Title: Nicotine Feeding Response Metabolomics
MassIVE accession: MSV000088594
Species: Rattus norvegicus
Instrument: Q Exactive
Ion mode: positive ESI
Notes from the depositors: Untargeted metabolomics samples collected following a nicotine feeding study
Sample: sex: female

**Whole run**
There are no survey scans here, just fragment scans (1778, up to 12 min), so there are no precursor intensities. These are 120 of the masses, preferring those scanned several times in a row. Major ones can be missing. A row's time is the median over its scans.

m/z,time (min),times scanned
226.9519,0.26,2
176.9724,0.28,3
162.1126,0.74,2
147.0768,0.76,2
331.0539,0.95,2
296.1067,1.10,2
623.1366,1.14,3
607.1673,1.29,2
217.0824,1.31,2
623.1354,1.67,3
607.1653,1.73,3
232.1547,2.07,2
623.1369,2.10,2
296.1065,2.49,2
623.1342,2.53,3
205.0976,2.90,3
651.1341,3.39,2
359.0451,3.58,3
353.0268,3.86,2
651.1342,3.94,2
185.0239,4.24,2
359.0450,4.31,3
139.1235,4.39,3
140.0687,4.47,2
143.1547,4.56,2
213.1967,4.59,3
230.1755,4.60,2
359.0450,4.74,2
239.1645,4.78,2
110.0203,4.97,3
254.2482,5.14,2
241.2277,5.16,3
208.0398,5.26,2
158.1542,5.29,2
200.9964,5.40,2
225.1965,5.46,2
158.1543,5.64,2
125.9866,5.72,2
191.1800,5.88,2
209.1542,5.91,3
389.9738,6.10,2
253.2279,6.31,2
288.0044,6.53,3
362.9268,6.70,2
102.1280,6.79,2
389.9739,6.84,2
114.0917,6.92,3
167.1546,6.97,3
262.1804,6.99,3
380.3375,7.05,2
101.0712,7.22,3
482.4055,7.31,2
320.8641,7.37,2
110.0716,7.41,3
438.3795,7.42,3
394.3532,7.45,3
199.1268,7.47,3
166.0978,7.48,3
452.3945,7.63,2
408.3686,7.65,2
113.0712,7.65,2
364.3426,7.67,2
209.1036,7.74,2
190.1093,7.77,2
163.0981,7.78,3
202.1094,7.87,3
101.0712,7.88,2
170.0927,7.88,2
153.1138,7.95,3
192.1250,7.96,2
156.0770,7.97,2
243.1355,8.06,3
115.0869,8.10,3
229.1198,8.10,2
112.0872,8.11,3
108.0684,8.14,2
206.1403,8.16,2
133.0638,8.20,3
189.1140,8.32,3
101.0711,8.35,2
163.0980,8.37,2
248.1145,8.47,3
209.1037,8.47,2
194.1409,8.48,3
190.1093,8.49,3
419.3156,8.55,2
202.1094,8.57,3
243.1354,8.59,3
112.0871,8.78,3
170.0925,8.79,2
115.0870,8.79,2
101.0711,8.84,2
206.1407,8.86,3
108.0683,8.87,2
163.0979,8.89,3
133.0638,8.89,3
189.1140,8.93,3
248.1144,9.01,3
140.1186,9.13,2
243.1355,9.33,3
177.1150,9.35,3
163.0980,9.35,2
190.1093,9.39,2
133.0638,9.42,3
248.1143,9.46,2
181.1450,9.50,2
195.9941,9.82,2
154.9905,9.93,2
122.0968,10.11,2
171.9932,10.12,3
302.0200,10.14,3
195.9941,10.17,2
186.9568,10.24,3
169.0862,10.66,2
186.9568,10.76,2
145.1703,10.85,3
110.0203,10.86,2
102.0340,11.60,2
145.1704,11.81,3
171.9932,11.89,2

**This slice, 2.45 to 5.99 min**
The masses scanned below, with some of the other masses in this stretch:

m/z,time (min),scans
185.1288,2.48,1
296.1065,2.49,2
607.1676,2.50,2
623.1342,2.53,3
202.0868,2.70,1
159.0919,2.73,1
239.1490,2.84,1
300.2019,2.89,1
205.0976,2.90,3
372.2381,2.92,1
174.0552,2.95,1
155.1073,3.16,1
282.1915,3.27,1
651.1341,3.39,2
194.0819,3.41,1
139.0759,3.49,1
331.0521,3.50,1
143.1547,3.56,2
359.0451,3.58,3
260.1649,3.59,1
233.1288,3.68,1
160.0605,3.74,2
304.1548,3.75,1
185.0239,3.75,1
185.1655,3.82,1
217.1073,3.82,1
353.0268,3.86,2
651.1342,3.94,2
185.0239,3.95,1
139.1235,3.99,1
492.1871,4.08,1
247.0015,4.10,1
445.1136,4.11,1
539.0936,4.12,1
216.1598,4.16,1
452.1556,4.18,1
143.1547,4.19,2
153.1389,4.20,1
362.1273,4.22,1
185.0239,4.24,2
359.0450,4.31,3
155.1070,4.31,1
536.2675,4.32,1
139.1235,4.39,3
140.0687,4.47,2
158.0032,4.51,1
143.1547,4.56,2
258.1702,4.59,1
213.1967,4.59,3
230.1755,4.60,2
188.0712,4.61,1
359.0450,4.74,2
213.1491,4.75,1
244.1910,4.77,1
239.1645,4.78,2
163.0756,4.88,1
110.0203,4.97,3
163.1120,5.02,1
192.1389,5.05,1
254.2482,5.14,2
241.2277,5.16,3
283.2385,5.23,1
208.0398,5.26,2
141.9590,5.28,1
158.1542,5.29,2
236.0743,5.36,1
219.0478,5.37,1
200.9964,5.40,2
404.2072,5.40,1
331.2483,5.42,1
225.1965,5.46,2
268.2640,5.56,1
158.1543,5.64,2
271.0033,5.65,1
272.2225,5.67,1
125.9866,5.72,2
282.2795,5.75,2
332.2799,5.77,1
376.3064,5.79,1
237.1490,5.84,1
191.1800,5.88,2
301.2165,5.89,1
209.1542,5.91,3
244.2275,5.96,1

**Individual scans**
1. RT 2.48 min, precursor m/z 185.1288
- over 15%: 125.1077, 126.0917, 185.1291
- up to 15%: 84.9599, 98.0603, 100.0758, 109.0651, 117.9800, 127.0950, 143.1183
Ion C9H17N2O2+, likely [M+H]+ of C9H16N2O2; structure open. (p = 0.87).
Chance of each structure for C9H16N2O2 [M+H]+: 0.51 N-[3-(2-oxopyrrolidin-1-yl)propyl]acetamide, CC(=O)NCCCN1CCCC1=O | 0.49 something else
Peak formulas, by exact mass: m/z 185.1291 C9H17N2O2+ precursor | m/z 143.1183 C7H15N2O+ | m/z 126.0917 C7H12NO+ | m/z 125.1077 C7H13N2+ | m/z 109.0651 C7H9O+ | m/z 100.0758 C5H10NO+ | m/z 98.0603 C5H8NO+

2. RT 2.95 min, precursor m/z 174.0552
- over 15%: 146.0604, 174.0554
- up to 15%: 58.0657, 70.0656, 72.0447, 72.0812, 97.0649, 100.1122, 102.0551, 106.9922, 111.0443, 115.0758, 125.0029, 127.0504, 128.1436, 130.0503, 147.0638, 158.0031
Ion C10H8NO2+, likely [M+H]+ of C10H7NO2; structure open. (p = 0.84).
Chance of each structure for C10H7NO2 [M+H]+: 0.30 2-quinolinecarboxylic acid, O=C(O)c1ccc2ccccc2n1 | 0.70 something else
Peak formulas, by exact mass: m/z 174.0554 C10H8NO2+ precursor | m/z 146.0604 C9H8NO+

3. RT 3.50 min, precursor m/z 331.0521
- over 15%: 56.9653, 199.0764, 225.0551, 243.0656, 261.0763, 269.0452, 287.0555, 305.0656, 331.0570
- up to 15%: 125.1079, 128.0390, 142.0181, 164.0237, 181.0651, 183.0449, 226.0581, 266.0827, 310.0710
Small ions: 125.1079 C7H13N2+.

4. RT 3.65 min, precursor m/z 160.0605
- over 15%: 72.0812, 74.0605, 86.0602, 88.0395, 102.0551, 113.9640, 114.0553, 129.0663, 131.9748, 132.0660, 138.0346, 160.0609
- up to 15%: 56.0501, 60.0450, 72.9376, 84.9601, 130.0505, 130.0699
Ion formula C6H10NO4+; adduct and structure open. (p = 0.98).
Chance of each structure: 0.26 N-(2-hydroxyethyl)iminodiacetic acid, O=C(O)CN(CCO)CC(=O)O as [M+H-H2O]+ | 0.05 2-(2-oxomorpholin-4-yl)acetic acid, O=C(O)CN1CCOC(=O)C1 as [M+H]+ | 0.69 something else
Peak formulas, by exact mass: m/z 160.0609 C6H10NO4+ precursor | m/z 132.0660 C5H10NO3+ | m/z 130.0505 C5H8NO3+ | m/z 114.0553 C5H8NO2+ | m/z 102.0551 C4H8NO2+ | m/z 88.0395 C3H6NO2+ | m/z 86.0602 C4H8NO+ | m/z 74.0605 C3H8NO+ | m/z 72.0812 C4H10N+ | m/z 60.0450 C2H6NO+ | m/z 56.0501 C3H6N+

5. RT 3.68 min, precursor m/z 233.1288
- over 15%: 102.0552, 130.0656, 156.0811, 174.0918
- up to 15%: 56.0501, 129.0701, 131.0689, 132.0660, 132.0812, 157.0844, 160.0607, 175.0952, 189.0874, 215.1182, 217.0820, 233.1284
[M+H]+ of C13H16N2O2; a weak lead is N-acetyl-l-tryptophanol, CC(=O)NC(CO)Cc1c[nH]c2ccccc12 or something close to it. (p = 0.50).
Chance of each structure for C13H16N2O2 [M+H]+: 0.39 N-acetyl-l-tryptophanol, CC(=O)NC(CO)Cc1c[nH]c2ccccc12 | 0.61 something else
Peak formulas, by exact mass: m/z 233.1284 C13H17N2O2+ precursor | m/z 215.1182 C13H15N2O+ | m/z 174.0918 C11H12NO+ | m/z 156.0811 C11H10N+ | m/z 132.0812 C9H10N+ | m/z 130.0656 C9H8N+ | m/z 129.0701 C10H9+ | m/z 102.0552 C4H8NO2+ | m/z 56.0501 C3H6N+

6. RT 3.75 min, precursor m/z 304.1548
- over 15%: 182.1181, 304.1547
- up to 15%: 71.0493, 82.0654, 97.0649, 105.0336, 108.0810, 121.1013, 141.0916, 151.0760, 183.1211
[M+H]+ of C17H21NO4, probably Cocaine, COC(=O)C1C(OC(=O)c2ccccc2)CC2CCC1N2C. (p = 0.87).
Chance of each structure for C17H21NO4 [M+H]+: 0.87 Cocaine, COC(=O)C1C(OC(=O)c2ccccc2)CC2CCC1N2C | 0.13 something else
Peak formulas, by exact mass: m/z 304.1547 C17H22NO4+ precursor | m/z 182.1181 C10H16NO2+ from *C1CC2CCC(C1C(=O)OC)N2C | m/z 151.0760 C9H11O2+ | m/z 141.0916 C8H13O2+ | m/z 121.1013 C9H13+ | m/z 108.0810 C7H10N+ | m/z 105.0336 C7H5O+ benzoyl | m/z 97.0649 C6H9O+ | m/z 82.0654 C5H8N+

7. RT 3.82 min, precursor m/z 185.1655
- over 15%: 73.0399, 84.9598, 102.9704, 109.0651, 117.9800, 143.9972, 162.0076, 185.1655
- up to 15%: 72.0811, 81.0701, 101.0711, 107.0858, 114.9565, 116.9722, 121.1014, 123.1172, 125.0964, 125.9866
Tentative composition C10H21N2O+. This spectrum alone may not be enough to confirm it. Some main peaks are unassigned, so the spectrum may be mixed.

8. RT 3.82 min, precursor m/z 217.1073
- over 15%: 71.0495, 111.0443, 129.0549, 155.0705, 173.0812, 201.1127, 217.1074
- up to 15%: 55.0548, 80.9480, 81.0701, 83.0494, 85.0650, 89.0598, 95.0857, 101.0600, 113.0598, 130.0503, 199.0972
[M+H]+ of C10H16O5; best candidate, uncertain: Lactone G (AA-DEG), O=C1CCCCC(=O)OCCOCCO1. (p = 0.60).
Chance of each structure for C10H16O5 [M+H]+: 0.60 Lactone G (AA-DEG), O=C1CCCCC(=O)OCCOCCO1 | 0.40 something else
Peak formulas, by exact mass: m/z 217.1074 C10H17O5+ precursor | m/z 199.0972 C10H15O4+ | m/z 173.0812 C8H13O4+ | m/z 155.0705 C8H11O3+ | m/z 129.0549 C6H9O3+ | m/z 113.0598 C6H9O2+ | m/z 111.0443 C6H7O2+ | m/z 101.0600 C5H9O2+ | m/z 95.0857 C7H11+ | m/z 89.0598 C4H9O2+ | m/z 85.0650 C5H9O+ | m/z 83.0494 C5H7O+ | m/z 81.0701 C6H9+ | m/z 71.0495 C4H7O+ | m/z 55.0548 C4H7+

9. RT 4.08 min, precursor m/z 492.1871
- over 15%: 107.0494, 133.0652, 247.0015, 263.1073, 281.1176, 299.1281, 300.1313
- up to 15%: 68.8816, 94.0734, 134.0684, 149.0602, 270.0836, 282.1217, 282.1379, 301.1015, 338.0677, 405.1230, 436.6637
[M+NH4]+ of C24H26O10; a weak lead is Enterolactone 3''-glucuronide, O=C1OCC(Cc2cccc(OC3OC(C(=O)O)C(O)C(O)C3O)c2)C1Cc1cccc(O)c1 or something close to it. (p = 0.51).
Chance of each structure for C24H26O10 [M+NH4]+: 0.26 Enterolactone 3''-glucuronide, O=C1OCC(Cc2cccc(OC3OC(C(=O)O)C(O)C(O)C3O)c2)C1Cc1cccc(O)c1 | 0.24 Enterolactone 3'-glucuronide, O=C1OCC(Cc2cccc(O)c2)C1Cc1cccc(OC2OC(C(=O)O)C(O)C(O)C2O)c1 | 0.50 something else
Peak formulas, by exact mass: m/z 299.1281 C18H19O4+ | m/z 281.1176 C18H17O3+ | m/z 270.0836 C8H16NO9+ | m/z 263.1073 C18H15O2+ | m/z 149.0602 C9H9O2+ | m/z 133.0652 C9H9O+ | m/z 107.0494 C7H7O+

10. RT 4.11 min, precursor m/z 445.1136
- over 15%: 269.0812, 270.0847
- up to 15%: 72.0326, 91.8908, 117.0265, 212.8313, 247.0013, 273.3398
Ion C22H21O10+, likely [M+H]+ of C22H20O10; structure open. (p = 0.79).
Chance of each structure for C22H20O10 [M+H]+: 0.18 Formononetin 7-O-glucuronide, COc1ccc(-c2coc3cc(OC4OC(C(=O)O)C(O)C(O)C4O)ccc3c2=O)cc1 | 0.03 formononetin 7-glucuronide, COc1ccc(-c2cc(=O)c3ccc(OC4OC(C(=O)O)C(O)C(O)C4O)cc3o2)cc1 | 0.79 something else
Peak formulas, by exact mass: m/z 269.0812 C16H13O4+

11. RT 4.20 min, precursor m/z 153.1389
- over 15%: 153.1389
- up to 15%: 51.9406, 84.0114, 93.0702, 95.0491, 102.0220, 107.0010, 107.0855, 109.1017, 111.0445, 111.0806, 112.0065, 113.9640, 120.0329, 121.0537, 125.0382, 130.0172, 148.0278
Ion formula C9H17N2+; adduct and structure open. This ion alone may not settle the call.

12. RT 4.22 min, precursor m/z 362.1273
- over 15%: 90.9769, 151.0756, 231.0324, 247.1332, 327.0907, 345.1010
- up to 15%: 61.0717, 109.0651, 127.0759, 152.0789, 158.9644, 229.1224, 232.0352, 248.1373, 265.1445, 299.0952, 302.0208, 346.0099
Neutral losses: NH3 to 345.1010, H2O + NH3 to 327.0907. Small ions: 127.0759 C7H11O2+, 109.0651 C7H9O+.

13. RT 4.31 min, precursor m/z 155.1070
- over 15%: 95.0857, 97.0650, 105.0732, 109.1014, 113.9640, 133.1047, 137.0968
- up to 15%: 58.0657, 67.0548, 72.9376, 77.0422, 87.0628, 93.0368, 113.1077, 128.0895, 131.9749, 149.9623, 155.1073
Ion C9H15O2+, likely [M+H]+ of C9H14O2; structure open. Some main peaks are unassigned, so the spectrum may be mixed.

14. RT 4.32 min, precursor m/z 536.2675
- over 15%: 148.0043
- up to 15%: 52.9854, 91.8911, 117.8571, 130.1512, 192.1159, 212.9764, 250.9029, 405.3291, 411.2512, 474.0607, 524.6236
Tentative composition C26H43NNaO7S+. (p = 0.65).
Peak formulas, by exact mass: m/z 411.2512 C24H36NaO4+ | m/z 148.0043 C2H7NNaO3S+

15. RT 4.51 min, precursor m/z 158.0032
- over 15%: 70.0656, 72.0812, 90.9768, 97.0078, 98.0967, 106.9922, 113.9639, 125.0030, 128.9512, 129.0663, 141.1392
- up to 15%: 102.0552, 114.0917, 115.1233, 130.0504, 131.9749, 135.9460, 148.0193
Not annotated.

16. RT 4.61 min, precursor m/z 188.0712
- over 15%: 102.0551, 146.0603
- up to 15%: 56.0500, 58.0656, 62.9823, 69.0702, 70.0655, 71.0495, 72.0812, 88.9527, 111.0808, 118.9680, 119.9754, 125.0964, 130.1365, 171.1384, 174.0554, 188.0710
Formula candidates: C11H10NO2+ 0.77. Assuming C11H10NO2+: peaks explained: 174.0554 C10H8NO2+, 146.0603 C9H8NO+, 56.0500 C3H6N+. Neutral losses: C2H2O to 146.0603.

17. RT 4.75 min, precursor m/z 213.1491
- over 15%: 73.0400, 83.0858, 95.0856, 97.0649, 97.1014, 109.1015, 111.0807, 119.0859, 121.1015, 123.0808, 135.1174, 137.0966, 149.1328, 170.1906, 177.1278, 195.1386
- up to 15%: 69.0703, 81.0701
Ion C12H21O3+, likely [M+H]+ of C12H20O3; structure open. (p = 0.96).
Peak formulas, by exact mass: m/z 195.1386 C12H19O2+ | m/z 177.1278 C12H17O+ | m/z 149.1328 C11H17+ | m/z 137.0966 C9H13O+ | m/z 135.1174 C10H15+ | m/z 123.0808 C8H11O+ | m/z 121.1015 C9H13+ | m/z 119.0859 C9H11+ | m/z 111.0807 C7H11O+ | m/z 109.1015 C8H13+ | m/z 97.1014 C7H13+ | m/z 97.0649 C6H9O+ | m/z 95.0856 C7H11+ | m/z 83.0858 C6H11+ | m/z 81.0701 C6H9+ | m/z 69.0703 C5H9+

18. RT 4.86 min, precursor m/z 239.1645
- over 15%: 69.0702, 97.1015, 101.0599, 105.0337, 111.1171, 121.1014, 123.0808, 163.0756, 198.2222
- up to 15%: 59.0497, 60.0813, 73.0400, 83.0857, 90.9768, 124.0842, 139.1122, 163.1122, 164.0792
Tentative composition C14H23O3+. (p = 0.59).
Chance of each structure for C14H22O3 [M+H]+: 0.10 2-[(3S,4R)-4-methyl-2-oxo-3-(3-oxobutyl)cyclohexyl]propanal, CC(=O)CCC1C(=O)C(C(C)C=O)CCC1C | 0.06 2,6-dimethyl-2,6-bis(2-oxopropyl)cyclohexan-1-one, CC(=O)CC1(C)CCCC(C)(CC(C)=O)C1=O | 0.84 something else
Peak formulas, by exact mass: m/z 163.1122 C11H15O+ | m/z 139.1122 C9H15O+ | m/z 123.0808 C8H11O+ | m/z 121.1014 C9H13+ | m/z 111.1171 C8H15+ | m/z 105.0337 C7H5O+ | m/z 101.0599 C5H9O2+ | m/z 97.1015 C7H13+ | m/z 83.0857 C6H11+ | m/z 69.0702 C5H9+ | m/z 59.0497 C3H7O+

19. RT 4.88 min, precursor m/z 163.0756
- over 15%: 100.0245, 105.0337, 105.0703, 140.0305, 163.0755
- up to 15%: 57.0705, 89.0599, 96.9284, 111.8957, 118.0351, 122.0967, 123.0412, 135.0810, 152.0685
Ion C10H11O2+, likely [M+H]+ of C10H10O2; structure open. This scan alone may not settle the call. (p = 0.83).
Chance of each structure for C10H10O2 [M+H]+: 0.18 Benzoylacetone, CC(=O)CC(=O)c1ccccc1 | 0.17 Allyl benzoate, C=CCOC(=O)c1ccccc1 | 0.11 1-(7-methoxycyclohepta-1,3,4,6-tetraen-1-yl)ethanone, COC1=CC=C=CC=C1C(C)=O | 0.54 something else
Peak formulas, by exact mass: m/z 163.0755 C10H11O2+ precursor | m/z 135.0810 C9H11O+ | m/z 105.0703 C8H9+ | m/z 105.0337 C7H5O+

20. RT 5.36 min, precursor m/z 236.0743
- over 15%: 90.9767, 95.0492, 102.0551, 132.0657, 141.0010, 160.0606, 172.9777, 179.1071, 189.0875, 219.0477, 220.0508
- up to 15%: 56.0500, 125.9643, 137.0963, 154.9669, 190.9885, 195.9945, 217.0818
Ion C12H14NO2S+, likely [M+H]+ of C12H13NO2S; structure open. (p = 0.75).
Chance of each structure for C12H10O2S [M+NH4]+: 0.10 Diphenylsulfone, O=S(=O)(c1ccccc1)c1ccccc1 | 0.90 something else
Peak formulas, by exact mass: m/z 219.0477 C12H11O2S+ | m/z 141.0010 C6H5O2S+ | m/z 137.0963 C9H13O+ | m/z 125.9643 C4NO2S+ | m/z 102.0551 C4H8NO2+ | m/z 95.0492 C6H7O+ | m/z 56.0500 C3H6N+

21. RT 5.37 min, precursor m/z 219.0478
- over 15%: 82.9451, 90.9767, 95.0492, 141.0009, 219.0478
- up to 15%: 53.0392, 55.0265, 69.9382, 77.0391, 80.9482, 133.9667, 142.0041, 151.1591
Comes out with scan 20, and together they fit one molecule, C12H13NO2S, as [M+H]+ there and [M+H-NH3]+ here. From this scan alone: [M+H]+ of C12H10O2S, probably Diphenylsulfone, O=S(=O)(c1ccccc1)c1ccccc1. (p = 0.88). Class: Benzene and substituted derivatives.
Chance of each structure for C12H10O2S [M+H]+: 0.88 Diphenylsulfone, O=S(=O)(c1ccccc1)c1ccccc1 | 0.12 something else
Peak formulas, by exact mass: m/z 219.0478 C12H11O2S+ precursor | m/z 141.0009 C6H5O2S+ from *S(=O)(=O)c1ccccc1 | m/z 95.0492 C6H7O+ | m/z 77.0391 C6H5+ phenyl | m/z 53.0392 C4H5+

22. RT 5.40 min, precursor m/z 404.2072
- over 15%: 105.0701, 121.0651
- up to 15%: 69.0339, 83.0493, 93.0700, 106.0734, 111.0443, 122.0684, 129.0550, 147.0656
Ion C22H30NO6+, likely [M+NH4]+ of C22H26O6; structure open. (p = 0.98).
Chance of each structure for C22H26O6 [M+NH4]+: 0.47 Cc1ccc(C2OC3COC(c4ccc(C)cc4)OC3C(C(O)CO)O2)cc1 | 0.09 Cc1ccc(C2OCC(C(O)C(O)C3COC(c4ccc(C)cc4)O3)O2)cc1 | 0.04 Cc1ccccc1C1OC2COC(c3ccccc3C)OC2C(C(O)CO)O1 | 0.03 Cc1ccc(C2OCC(C3OC(c4ccc(C)cc4)OC3C(O)CO)O2)cc1 | 0.37 something else
Peak formulas, by exact mass: m/z 147.0656 C6H11O4+ | m/z 129.0550 C6H9O3+ | m/z 121.0651 C8H9O+ | m/z 105.0701 C8H9+ | m/z 93.0700 C7H9+ | m/z 69.0339 C4H5O+

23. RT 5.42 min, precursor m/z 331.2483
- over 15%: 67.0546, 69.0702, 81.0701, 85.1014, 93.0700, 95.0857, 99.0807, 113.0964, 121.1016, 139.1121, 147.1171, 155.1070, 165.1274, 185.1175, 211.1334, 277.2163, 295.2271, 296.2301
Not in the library, but it fragments like FA 18:1;O2 offset by +15.9949 = +O. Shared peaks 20, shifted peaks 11. So [M+H]+ of C18H34O5. The link is tentative.
Peak formulas, by exact mass: m/z 295.2271 C18H31O3+ | m/z 277.2163 C18H29O2+ | m/z 165.1274 C11H17O+ | m/z 147.1171 C11H15+ | m/z 139.1121 C9H15O+ | m/z 121.1016 C9H13+ | m/z 113.0964 C7H13O+ | m/z 99.0807 C6H11O+ | m/z 95.0857 C7H11+ | m/z 93.0700 C7H9+ | m/z 85.1014 C6H13+ | m/z 81.0701 C6H9+ | m/z 69.0702 C5H9+ | m/z 67.0546 C5H7+

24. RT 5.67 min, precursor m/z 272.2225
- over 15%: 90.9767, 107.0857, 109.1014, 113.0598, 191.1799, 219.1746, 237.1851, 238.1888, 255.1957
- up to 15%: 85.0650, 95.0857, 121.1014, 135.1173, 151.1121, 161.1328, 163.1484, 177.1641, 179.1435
Ion C15H30NO3+, likely [M+NH4]+ of C15H26O3; structure open. (p = 0.98).
Peak formulas, by exact mass: m/z 255.1957 C15H27O3+ | m/z 237.1851 C15H25O2+ | m/z 219.1746 C15H23O+ | m/z 191.1799 C14H23+ | m/z 179.1435 C12H19O+ | m/z 177.1641 C13H21+ | m/z 163.1484 C12H19+ | m/z 161.1328 C12H17+ | m/z 135.1173 C10H15+ | m/z 121.1014 C9H13+ | m/z 113.0598 C6H9O2+ | m/z 109.1014 C8H13+ | m/z 107.0857 C8H11+ | m/z 95.0857 C7H11+ | m/z 85.0650 C5H9O+

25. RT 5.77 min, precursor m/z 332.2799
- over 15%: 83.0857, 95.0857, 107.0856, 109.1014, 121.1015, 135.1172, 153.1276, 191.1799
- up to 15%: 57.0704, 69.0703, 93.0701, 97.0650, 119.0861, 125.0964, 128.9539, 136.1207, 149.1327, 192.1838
Ion C18H38NO4+, likely [M+NH4]+ of C18H34O4; structure open. (p = 0.88).
Chance of each structure for C18H34O4 [M+NH4]+: 0.29 CC(C)CC(C)(C#CC(C)(CC(C)C)OCCO)OCCO | 0.71 something else
Peak formulas, by exact mass: m/z 153.1276 C10H17O+ | m/z 149.1327 C11H17+ | m/z 135.1172 C10H15+ | m/z 125.0964 C8H13O+ | m/z 121.1015 C9H13+ | m/z 119.0861 C9H11+ | m/z 109.1014 C8H13+ | m/z 107.0856 C8H11+ | m/z 97.0650 C6H9O+ | m/z 95.0857 C7H11+ | m/z 93.0701 C7H9+ | m/z 83.0857 C6H11+ | m/z 69.0703 C5H9+ | m/z 57.0704 C4H9+

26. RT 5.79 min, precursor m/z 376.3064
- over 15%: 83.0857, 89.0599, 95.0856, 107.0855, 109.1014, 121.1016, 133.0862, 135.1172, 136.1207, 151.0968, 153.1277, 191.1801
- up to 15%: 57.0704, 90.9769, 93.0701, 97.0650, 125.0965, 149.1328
Ion C20H42NO5+, likely [M+NH4]+ of C20H38O5; structure open. (p = 0.88).
Peak formulas, by exact mass: m/z 191.1801 C14H23+ | m/z 153.1277 C10H17O+ | m/z 151.0968 C6H15O4+ | m/z 149.1328 C11H17+ | m/z 135.1172 C10H15+ | m/z 125.0965 C8H13O+ | m/z 121.1016 C9H13+ | m/z 109.1014 C8H13+ | m/z 107.0855 C8H11+ | m/z 97.0650 C6H9O+ | m/z 95.0856 C7H11+ | m/z 93.0701 C7H9+ | m/z 83.0857 C6H11+ | m/z 57.0704 C4H9+

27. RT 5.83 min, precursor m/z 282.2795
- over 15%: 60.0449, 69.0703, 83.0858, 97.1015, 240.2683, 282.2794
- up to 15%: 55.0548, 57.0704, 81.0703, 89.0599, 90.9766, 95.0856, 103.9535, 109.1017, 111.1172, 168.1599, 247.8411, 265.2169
Ion formula C18H36NO+; adduct and structure open. (p = 1.00).
Chance of each structure: 0.14 N-[(2S,3R)-3-hydroxyhexadecan-2-yl]acetamide, CCCCCCCCCCCCCC(O)C(C)NC(C)=O as [M+H-H2O]+ | 0.11 N-[(E)-hexadec-2-enyl]acetamide, CCCCCCCCCCCCCC=CCNC(C)=O as [M+H]+ | 0.75 something else
Peak formulas, by exact mass: m/z 282.2794 C18H36NO+ precursor | m/z 240.2683 C16H34N+ | m/z 111.1172 C8H15+ | m/z 109.1017 C8H13+ | m/z 97.1015 C7H13+ | m/z 95.0856 C7H11+ | m/z 83.0858 C6H11+ | m/z 81.0703 C6H9+ | m/z 69.0703 C5H9+ | m/z 60.0449 C2H6NO+ | m/z 57.0704 C4H9+ | m/z 55.0548 C4H7+

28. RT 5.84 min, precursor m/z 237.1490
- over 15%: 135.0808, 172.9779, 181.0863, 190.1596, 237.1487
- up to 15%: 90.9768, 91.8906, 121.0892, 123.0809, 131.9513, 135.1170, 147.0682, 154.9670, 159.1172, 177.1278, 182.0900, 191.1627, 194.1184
Ion C14H21O3+, likely [M+H]+ of C14H20O3; structure open. (p = 0.79).
Peak formulas, by exact mass: m/z 237.1487 C14H21O3+ precursor | m/z 181.0863 C10H13O3+ | m/z 177.1278 C12H17O+ | m/z 159.1172 C12H15+ | m/z 135.1170 C10H15+ | m/z 135.0808 C9H11O+ | m/z 123.0809 C8H11O+

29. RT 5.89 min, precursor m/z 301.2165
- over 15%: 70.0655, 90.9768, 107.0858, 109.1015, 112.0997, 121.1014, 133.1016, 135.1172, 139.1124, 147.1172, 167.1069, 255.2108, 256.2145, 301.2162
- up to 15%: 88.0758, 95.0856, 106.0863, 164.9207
Neutral losses: CH2O2 to 255.2108. Small ions: 147.1172 C11H15+, 139.1124 C9H15O+, 135.1172 C10H15+, 133.1016 C10H13+, 121.1014 C9H13+, 109.1015 C8H13+, 107.0858 C8H11+, 95.0856 C7H11+, 88.0758 C4H10NO+, 70.0655 C4H8N+. Often a marker: 70.0655 (proline immonium); isomers are possible.

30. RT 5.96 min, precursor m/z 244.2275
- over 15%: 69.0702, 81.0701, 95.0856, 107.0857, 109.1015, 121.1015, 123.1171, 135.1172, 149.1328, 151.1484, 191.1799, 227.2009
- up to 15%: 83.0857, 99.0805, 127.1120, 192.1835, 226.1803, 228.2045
Ion formula C14H30NO2+; adduct and structure open. (p = 1.00).
Peak formulas, by exact mass: m/z 227.2009 C14H27O2+ | m/z 191.1799 C14H23+ | m/z 151.1484 C11H19+ | m/z 149.1328 C11H17+ | m/z 127.1120 C8H15O+ | m/z 123.1171 C9H15+ | m/z 121.1015 C9H13+ | m/z 109.1015 C8H13+ | m/z 107.0857 C8H11+ | m/z 99.0805 C6H11O+ | m/z 95.0856 C7H11+ | m/z 83.0857 C6H11+ | m/z 81.0701 C6H9+ | m/z 69.0702 C5H9+

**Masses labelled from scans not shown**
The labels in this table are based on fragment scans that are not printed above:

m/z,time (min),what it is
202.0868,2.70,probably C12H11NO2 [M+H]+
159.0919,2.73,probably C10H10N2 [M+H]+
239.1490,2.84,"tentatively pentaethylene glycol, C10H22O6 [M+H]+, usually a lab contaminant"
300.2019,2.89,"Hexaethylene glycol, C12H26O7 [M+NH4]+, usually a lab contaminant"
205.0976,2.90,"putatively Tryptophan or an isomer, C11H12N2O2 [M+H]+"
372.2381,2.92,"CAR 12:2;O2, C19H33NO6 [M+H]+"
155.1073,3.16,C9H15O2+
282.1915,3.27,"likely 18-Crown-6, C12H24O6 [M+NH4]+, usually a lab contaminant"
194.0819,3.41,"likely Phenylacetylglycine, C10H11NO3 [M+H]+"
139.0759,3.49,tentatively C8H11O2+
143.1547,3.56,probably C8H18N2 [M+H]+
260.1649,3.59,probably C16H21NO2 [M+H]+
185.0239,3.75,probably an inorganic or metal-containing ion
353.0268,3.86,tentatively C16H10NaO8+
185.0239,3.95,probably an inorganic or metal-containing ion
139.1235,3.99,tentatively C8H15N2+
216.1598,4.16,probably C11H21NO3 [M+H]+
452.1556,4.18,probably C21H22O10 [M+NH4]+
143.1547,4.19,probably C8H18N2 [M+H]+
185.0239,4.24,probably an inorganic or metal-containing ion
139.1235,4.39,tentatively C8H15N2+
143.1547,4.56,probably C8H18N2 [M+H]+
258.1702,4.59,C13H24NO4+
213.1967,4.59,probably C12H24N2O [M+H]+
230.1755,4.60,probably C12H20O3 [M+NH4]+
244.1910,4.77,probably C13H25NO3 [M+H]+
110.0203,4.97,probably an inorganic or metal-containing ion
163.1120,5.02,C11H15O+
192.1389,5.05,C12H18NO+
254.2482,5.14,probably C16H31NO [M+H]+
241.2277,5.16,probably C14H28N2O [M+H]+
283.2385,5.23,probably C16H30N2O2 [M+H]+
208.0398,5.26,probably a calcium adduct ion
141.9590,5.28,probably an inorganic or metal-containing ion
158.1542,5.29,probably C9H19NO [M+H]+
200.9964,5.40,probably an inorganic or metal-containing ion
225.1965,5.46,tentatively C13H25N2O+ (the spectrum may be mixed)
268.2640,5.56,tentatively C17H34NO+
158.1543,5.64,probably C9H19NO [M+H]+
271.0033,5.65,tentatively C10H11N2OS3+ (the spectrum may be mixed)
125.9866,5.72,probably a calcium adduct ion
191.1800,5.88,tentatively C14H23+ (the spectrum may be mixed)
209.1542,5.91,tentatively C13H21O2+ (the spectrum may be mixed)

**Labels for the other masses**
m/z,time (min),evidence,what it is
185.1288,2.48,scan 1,probably C9H16N2O2 [M+H]+
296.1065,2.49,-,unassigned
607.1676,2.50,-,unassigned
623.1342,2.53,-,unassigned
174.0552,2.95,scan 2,probably C10H7NO2 [M+H]+
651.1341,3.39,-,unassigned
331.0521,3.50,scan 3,unassigned
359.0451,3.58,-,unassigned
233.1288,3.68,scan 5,"tentatively N-acetyl-l-tryptophanol or an isomer, C13H16N2O2 [M+H]+"
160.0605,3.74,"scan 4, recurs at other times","C6H10NO4+ (perhaps background, or a peak's tail)"
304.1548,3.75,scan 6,"likely Cocaine, C17H21NO4 [M+H]+"
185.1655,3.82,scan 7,tentatively C10H21N2O+ (the spectrum may be mixed)
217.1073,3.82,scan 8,"tentatively Lactone G (AA-DEG), C10H16O5 [M+H]+, usually a lab contaminant"
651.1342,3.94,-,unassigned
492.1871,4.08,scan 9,"tentatively Enterolactone 3''-glucuronide or an isomer, C24H26O10 [M+NH4]+"
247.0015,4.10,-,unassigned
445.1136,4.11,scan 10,probably C22H20O10 [M+H]+
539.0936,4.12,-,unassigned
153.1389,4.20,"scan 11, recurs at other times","probably C9H17N2+ (perhaps background, or a peak's tail)"
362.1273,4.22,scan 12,unassigned
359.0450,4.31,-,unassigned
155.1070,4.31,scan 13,probably C9H14O2 [M+H]+ (the spectrum may be mixed)
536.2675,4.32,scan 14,tentatively C26H43NNaO7S+
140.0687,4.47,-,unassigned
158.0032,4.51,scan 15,unassigned
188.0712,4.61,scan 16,unassigned
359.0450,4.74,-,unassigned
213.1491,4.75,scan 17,probably C12H20O3 [M+H]+
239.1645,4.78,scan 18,tentatively C14H23O3+
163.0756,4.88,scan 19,probably C10H10O2 [M+H]+
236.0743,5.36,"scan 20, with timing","probably [M+NH4]+ of the molecule that gives 219.0478 (likely Diphenylsulfone), usually a lab contaminant"
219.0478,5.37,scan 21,"likely Diphenylsulfone, C12H10O2S [M+H]+, usually a lab contaminant"
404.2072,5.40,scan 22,probably C22H26O6 [M+NH4]+
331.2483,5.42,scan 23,probably C18H34O5 [M+H]+
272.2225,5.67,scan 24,probably C15H26O3 [M+NH4]+
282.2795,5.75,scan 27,C18H36NO+
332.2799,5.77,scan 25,probably C18H34O4 [M+NH4]+
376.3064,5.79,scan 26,probably C20H38O5 [M+NH4]+
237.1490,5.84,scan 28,probably C14H20O3 [M+H]+
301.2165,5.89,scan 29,unassigned
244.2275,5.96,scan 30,C14H30NO2+

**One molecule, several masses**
- At 5.37 min, 2 masses probably come from one molecule, likely Diphenylsulfone (C12H10O2S), usually a lab contaminant: 219.0478 [M+H]+ and 236.0743 [M+NH4]+.